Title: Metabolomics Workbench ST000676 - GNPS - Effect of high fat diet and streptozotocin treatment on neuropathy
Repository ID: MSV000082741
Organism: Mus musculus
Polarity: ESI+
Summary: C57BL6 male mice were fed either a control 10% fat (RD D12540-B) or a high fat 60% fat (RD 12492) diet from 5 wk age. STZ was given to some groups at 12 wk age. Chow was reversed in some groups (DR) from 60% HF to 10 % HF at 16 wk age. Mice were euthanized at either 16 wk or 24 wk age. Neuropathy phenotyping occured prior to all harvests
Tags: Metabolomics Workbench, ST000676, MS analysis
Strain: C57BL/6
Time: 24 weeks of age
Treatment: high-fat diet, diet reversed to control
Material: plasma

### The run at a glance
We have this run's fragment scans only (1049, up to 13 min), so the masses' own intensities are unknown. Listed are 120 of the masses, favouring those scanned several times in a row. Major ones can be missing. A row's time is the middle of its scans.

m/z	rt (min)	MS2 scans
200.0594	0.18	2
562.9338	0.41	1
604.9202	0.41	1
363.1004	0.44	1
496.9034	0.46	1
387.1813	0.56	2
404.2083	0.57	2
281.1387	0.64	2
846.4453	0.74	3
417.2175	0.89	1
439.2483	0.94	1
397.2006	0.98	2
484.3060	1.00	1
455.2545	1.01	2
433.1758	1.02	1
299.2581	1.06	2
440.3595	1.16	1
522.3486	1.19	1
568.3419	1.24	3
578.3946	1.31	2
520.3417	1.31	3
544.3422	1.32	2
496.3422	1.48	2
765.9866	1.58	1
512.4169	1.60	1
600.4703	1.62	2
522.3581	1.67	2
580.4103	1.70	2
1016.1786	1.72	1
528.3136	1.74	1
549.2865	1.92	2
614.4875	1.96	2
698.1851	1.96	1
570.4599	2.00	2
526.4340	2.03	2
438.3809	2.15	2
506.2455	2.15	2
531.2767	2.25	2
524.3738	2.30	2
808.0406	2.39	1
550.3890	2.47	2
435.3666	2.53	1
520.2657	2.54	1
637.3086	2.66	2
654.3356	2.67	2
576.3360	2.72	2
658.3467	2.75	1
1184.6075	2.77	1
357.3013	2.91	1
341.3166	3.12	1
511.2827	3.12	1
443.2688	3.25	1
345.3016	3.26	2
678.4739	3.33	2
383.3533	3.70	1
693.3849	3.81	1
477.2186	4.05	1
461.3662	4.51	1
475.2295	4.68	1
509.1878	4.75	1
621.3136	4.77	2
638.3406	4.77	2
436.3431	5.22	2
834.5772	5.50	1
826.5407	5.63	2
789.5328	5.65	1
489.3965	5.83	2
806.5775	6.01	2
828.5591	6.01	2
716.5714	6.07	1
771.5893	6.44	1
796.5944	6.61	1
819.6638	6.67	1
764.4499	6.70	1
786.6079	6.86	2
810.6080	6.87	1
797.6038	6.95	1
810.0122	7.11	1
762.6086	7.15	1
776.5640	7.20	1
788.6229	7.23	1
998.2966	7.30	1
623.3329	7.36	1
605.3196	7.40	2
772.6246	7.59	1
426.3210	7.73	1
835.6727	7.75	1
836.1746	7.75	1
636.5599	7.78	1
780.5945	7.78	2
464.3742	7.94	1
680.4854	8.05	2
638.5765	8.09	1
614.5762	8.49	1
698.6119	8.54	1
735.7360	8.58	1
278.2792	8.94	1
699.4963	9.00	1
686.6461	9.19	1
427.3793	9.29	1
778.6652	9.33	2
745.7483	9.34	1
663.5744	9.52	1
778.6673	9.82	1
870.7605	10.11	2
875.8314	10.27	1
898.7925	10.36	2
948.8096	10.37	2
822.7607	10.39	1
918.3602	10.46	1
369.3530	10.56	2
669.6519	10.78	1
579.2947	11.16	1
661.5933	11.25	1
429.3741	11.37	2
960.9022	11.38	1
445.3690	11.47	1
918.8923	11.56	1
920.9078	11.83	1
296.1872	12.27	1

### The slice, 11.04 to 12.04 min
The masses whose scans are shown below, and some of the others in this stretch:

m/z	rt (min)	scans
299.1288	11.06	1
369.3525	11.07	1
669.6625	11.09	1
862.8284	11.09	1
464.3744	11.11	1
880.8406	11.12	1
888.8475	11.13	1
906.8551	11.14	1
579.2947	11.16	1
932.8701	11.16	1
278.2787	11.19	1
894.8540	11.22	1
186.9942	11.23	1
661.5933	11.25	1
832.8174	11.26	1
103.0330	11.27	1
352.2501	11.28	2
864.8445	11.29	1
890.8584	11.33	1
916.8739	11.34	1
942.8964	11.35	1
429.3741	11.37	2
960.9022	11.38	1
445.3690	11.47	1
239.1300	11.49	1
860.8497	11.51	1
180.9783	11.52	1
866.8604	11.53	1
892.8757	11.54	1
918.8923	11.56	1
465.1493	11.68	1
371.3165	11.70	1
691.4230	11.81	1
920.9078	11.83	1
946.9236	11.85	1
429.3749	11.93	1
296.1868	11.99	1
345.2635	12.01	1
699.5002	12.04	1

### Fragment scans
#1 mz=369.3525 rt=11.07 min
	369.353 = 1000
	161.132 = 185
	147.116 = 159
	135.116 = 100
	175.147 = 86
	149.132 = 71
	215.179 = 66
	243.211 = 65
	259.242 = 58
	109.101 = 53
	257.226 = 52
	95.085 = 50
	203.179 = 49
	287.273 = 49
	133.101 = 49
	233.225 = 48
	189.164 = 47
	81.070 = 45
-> The ion is C27H45+. Estimated probability 1.00.
Peak assignments: 369.353 = precursor | 287.273 = C21H35+ | 259.242 = C19H31+ | 257.226 = C19H29+ | 243.211 = C18H27+ | 233.225 = C17H29+ | 215.179 = C16H23+ | 203.179 = C15H23+ | 189.164 = C14H21+ | 175.147 = C13H19+ | 161.132 = C12H17+ | 149.132 = C11H17+ | 147.116 = C11H15+ | 135.116 = C10H15+ | 133.101 = C10H13+ | 109.101 = C8H13+ | 95.085 = C7H11+ | 81.070 = C6H9+

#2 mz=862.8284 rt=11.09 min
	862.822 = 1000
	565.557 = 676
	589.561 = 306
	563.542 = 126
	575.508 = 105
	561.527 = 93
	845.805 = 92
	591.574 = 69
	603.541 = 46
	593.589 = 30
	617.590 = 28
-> Best ion formula, uncertain: C55H108NO5+.
Peak assignments: 862.822 = precursor | 617.590 = C41H77O3+ | 593.589 = C39H77O3+ | 591.574 = C39H75O3+ | 565.557 = C37H73O3+ | 563.542 = C37H71O3+ | 561.527 = C37H69O3+

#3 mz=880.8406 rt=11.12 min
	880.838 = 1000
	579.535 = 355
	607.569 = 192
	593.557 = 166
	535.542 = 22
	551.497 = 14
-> triacylglycerol; TG 52:0; C55H106O6; [M+NH4]+.
Peak assignments: 880.838 = precursor | 607.569 = C39H75O4+ | 579.535 = C37H71O4+ | 535.542 = C36H71O2+

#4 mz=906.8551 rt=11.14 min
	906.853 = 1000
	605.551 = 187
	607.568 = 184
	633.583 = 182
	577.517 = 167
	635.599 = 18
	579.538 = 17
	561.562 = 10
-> [M+NH4]+ of TG 54:1, C57H108O6 (rule-based lipid annotation).
Peak assignments: 906.853 = precursor | 635.599 = C41H79O4+ | 633.583 = C41H77O4+ | 607.568 = C39H75O4+ | 605.551 = C39H73O4+ | 579.538 = C37H71O4+ | 577.517 = C37H69O4+ | 561.562 = C38H73O2+

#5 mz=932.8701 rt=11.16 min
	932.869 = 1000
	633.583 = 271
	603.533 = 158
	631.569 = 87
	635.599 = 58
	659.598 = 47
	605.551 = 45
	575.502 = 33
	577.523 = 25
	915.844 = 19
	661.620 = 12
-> triacylglycerol; TG 56:2; C59H110O6; [M+NH4]+.
Peak assignments: 932.869 = precursor | 915.844 = C59H111O6+ | 659.598 = C43H79O4+ | 635.599 = C41H79O4+ | 633.583 = C41H77O4+ | 631.569 = C41H75O4+ | 605.551 = C39H73O4+ | 603.533 = C39H71O4+ | 577.523 = C37H69O4+ | 575.502 = C37H67O4+

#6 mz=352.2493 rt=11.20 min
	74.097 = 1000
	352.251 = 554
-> The ion is C20H34NO4+. Estimated probability 0.95.
Peak assignments: 352.251 = precursor | 74.097 = C4H12N+

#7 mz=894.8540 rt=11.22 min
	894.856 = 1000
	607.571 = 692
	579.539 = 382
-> Likely formula C56H108O6 ([M+NH4]+, ion C56H112NO6+). Estimated probability 1.00.
Peak assignments: 894.856 = precursor | 607.571 = C39H75O4+ | 579.539 = C37H71O4+

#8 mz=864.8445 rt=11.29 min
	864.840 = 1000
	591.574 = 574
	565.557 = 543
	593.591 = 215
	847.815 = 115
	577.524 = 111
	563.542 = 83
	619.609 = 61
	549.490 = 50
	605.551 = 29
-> Best ion formula, uncertain: C55H110NO5+.
Peak assignments: 864.840 = precursor | 847.815 = C55H107O5+ | 593.591 = C39H77O3+ | 591.574 = C39H75O3+ | 565.557 = C37H73O3+ | 563.542 = C37H71O3+

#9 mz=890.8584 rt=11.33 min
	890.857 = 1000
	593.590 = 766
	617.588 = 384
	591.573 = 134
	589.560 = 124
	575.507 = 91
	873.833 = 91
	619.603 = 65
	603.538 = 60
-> Best ion formula, uncertain: C57H112NO5+.
Peak assignments: 890.857 = precursor | 873.833 = C57H109O5+ | 619.603 = C41H79O3+ | 617.588 = C41H77O3+ | 593.590 = C39H77O3+ | 591.573 = C39H75O3+

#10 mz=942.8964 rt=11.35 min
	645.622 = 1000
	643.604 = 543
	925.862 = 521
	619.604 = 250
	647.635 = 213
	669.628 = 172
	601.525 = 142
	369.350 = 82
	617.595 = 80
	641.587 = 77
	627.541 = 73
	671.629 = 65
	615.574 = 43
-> Best ion formula, uncertain: C61H116NO5+.
Peak assignments: 925.862 = C61H113O5+ | 671.629 = C45H83O3+ | 647.635 = C43H83O3+ | 645.622 = C43H81O3+ | 643.604 = C43H79O3+ | 641.587 = C43H77O3+ | 619.604 = C41H79O3+ | 615.574 = C41H75O3+ | 369.350 = C27H45+

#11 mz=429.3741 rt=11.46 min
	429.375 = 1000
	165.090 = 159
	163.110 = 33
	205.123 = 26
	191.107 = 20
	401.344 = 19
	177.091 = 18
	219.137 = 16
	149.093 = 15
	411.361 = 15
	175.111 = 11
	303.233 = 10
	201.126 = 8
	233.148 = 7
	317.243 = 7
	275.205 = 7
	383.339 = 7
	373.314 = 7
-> The ion is C29H49O2+. Estimated probability 0.99. Likely class: Prenol lipids.
Peak assignments: 429.375 = precursor | 411.361 = C29H47O+ | 401.344 = C27H45O2+ | 303.233 = C20H31O2+ | 219.137 = C14H19O2+ | 205.123 = C13H17O2+ | 201.126 = C14H17O+ | 191.107 = C12H15O2+ | 177.091 = C11H13O2+ | 175.111 = C12H15O+ | 165.090 = C10H13O2+ | 163.110 = C11H15O+
Candidates, with the chance of each: Cc1c(C)c2c(c(C)c1O)C=CC(C)(CCCC(C)CCCC(C)CCCC(C)C)O2 as [M+H]+ (0.12) | Tocopherylquinone, CC1=C(C)C(=O)C(CCC(C)(O)CCCC(C)CCCC(C)CCCC(C)C)=C(C)C1=O as [M+H-H2O]+ (0.09) | Cc1c(C)c2c(c(C)c1O)CCC(C)(CCCC(C)CCCC(C)CCCC(C)(C)O)O2 as [M+H-H2O]+ (0.04) | 13-hydroxy-alpha-tocopherol, Cc1c(C)c2c(c(C)c1O)CCC(C)(CCCC(C)CCCC(C)CCCC(C)CO)O2 as [M+H-H2O]+ (0.03) | something else (0.72)

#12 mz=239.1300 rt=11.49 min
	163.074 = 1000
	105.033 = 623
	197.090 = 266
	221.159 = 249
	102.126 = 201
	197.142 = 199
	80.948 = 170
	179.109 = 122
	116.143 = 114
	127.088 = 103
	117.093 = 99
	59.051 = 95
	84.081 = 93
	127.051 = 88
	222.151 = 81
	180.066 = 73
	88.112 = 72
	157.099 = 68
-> Fragments with one fitting formula: 84.081 C5H10N+. No confident formula. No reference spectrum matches.

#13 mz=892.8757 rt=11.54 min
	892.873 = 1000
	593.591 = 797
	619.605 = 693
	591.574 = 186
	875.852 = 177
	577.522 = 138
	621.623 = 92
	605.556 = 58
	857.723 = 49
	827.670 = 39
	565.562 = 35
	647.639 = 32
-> Best ion formula, uncertain: C57H114NO5+.
Peak assignments: 892.873 = precursor | 621.623 = C41H81O3+ | 619.605 = C41H79O3+ | 593.591 = C39H77O3+ | 591.574 = C39H75O3+

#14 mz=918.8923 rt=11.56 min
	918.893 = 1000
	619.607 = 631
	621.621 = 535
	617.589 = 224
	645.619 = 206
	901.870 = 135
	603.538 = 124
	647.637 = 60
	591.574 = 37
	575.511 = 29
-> Best ion formula, uncertain: C59H116NO5+.
Peak assignments: 918.893 = precursor | 647.637 = C43H83O3+ | 645.619 = C43H81O3+ | 621.621 = C41H81O3+ | 619.607 = C41H79O3+ | 617.589 = C41H77O3+ | 591.574 = C39H75O3+

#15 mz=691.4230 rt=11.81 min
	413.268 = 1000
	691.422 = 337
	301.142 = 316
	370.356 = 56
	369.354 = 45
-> Best ion formula, uncertain: C40H60NaO8+. A better scan would help confirm this. Estimated probability 0.77.
Peak assignments: 691.422 = precursor | 369.354 = C27H45+

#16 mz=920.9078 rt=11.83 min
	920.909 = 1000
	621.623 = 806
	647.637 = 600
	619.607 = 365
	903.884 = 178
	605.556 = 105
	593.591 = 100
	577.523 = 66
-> The ion is C59H118NO5+. A better scan would help confirm this.

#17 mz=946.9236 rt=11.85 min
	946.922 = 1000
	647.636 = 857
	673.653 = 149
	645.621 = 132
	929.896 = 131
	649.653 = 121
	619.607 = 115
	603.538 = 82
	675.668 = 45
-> Best ion formula, uncertain: C61H120NO5+.
Peak assignments: 946.922 = precursor | 929.896 = C61H117O5+ | 675.668 = C45H87O3+ | 673.653 = C45H85O3+ | 649.653 = C43H85O3+ | 647.636 = C43H83O3+ | 645.621 = C43H81O3+ | 619.607 = C41H79O3+

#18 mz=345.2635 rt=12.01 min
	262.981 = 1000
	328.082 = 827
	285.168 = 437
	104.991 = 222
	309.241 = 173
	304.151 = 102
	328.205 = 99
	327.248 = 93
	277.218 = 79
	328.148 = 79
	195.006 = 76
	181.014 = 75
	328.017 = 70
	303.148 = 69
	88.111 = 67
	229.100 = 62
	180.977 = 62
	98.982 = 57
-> Neutral losses: 2 H2O to 309.241. Fragments with one fitting formula: 88.111 C5H14N+. No confident formula. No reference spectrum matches.

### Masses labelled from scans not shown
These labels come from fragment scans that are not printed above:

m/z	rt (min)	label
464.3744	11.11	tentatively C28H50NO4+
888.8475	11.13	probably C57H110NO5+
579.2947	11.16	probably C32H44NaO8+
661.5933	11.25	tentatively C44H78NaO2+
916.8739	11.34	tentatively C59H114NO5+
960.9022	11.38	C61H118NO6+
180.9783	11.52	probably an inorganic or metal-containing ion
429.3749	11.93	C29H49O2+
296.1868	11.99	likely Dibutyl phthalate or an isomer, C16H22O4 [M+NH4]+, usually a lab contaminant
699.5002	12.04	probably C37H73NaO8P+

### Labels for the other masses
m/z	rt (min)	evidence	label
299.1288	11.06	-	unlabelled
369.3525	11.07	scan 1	C27H45+
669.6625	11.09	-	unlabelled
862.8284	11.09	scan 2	tentatively C55H108NO5+
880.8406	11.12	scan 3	TG 52:0, C55H106O6 [M+NH4]+
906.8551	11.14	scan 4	TG 54:1, C57H108O6 [M+NH4]+
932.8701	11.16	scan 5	TG 56:2, C59H110O6 [M+NH4]+
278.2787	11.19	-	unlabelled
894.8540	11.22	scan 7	probably C56H108O6 [M+NH4]+
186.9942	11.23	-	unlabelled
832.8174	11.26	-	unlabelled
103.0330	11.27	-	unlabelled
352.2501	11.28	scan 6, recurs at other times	C20H34NO4+ (perhaps background, or a peak's tail)
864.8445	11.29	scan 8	tentatively C55H110NO5+
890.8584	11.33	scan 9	tentatively C57H112NO5+
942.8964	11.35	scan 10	tentatively C61H116NO5+
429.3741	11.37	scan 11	C29H49O2+
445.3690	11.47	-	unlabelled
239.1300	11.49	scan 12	unlabelled
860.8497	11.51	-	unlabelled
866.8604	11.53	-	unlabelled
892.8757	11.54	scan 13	tentatively C57H114NO5+
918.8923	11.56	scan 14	tentatively C59H116NO5+
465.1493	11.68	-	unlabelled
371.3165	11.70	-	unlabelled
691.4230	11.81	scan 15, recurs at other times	tentatively C40H60NaO8+ (perhaps background, or a peak's tail)
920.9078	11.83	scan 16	probably C59H118NO5+
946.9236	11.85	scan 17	tentatively C61H120NO5+
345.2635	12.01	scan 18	unlabelled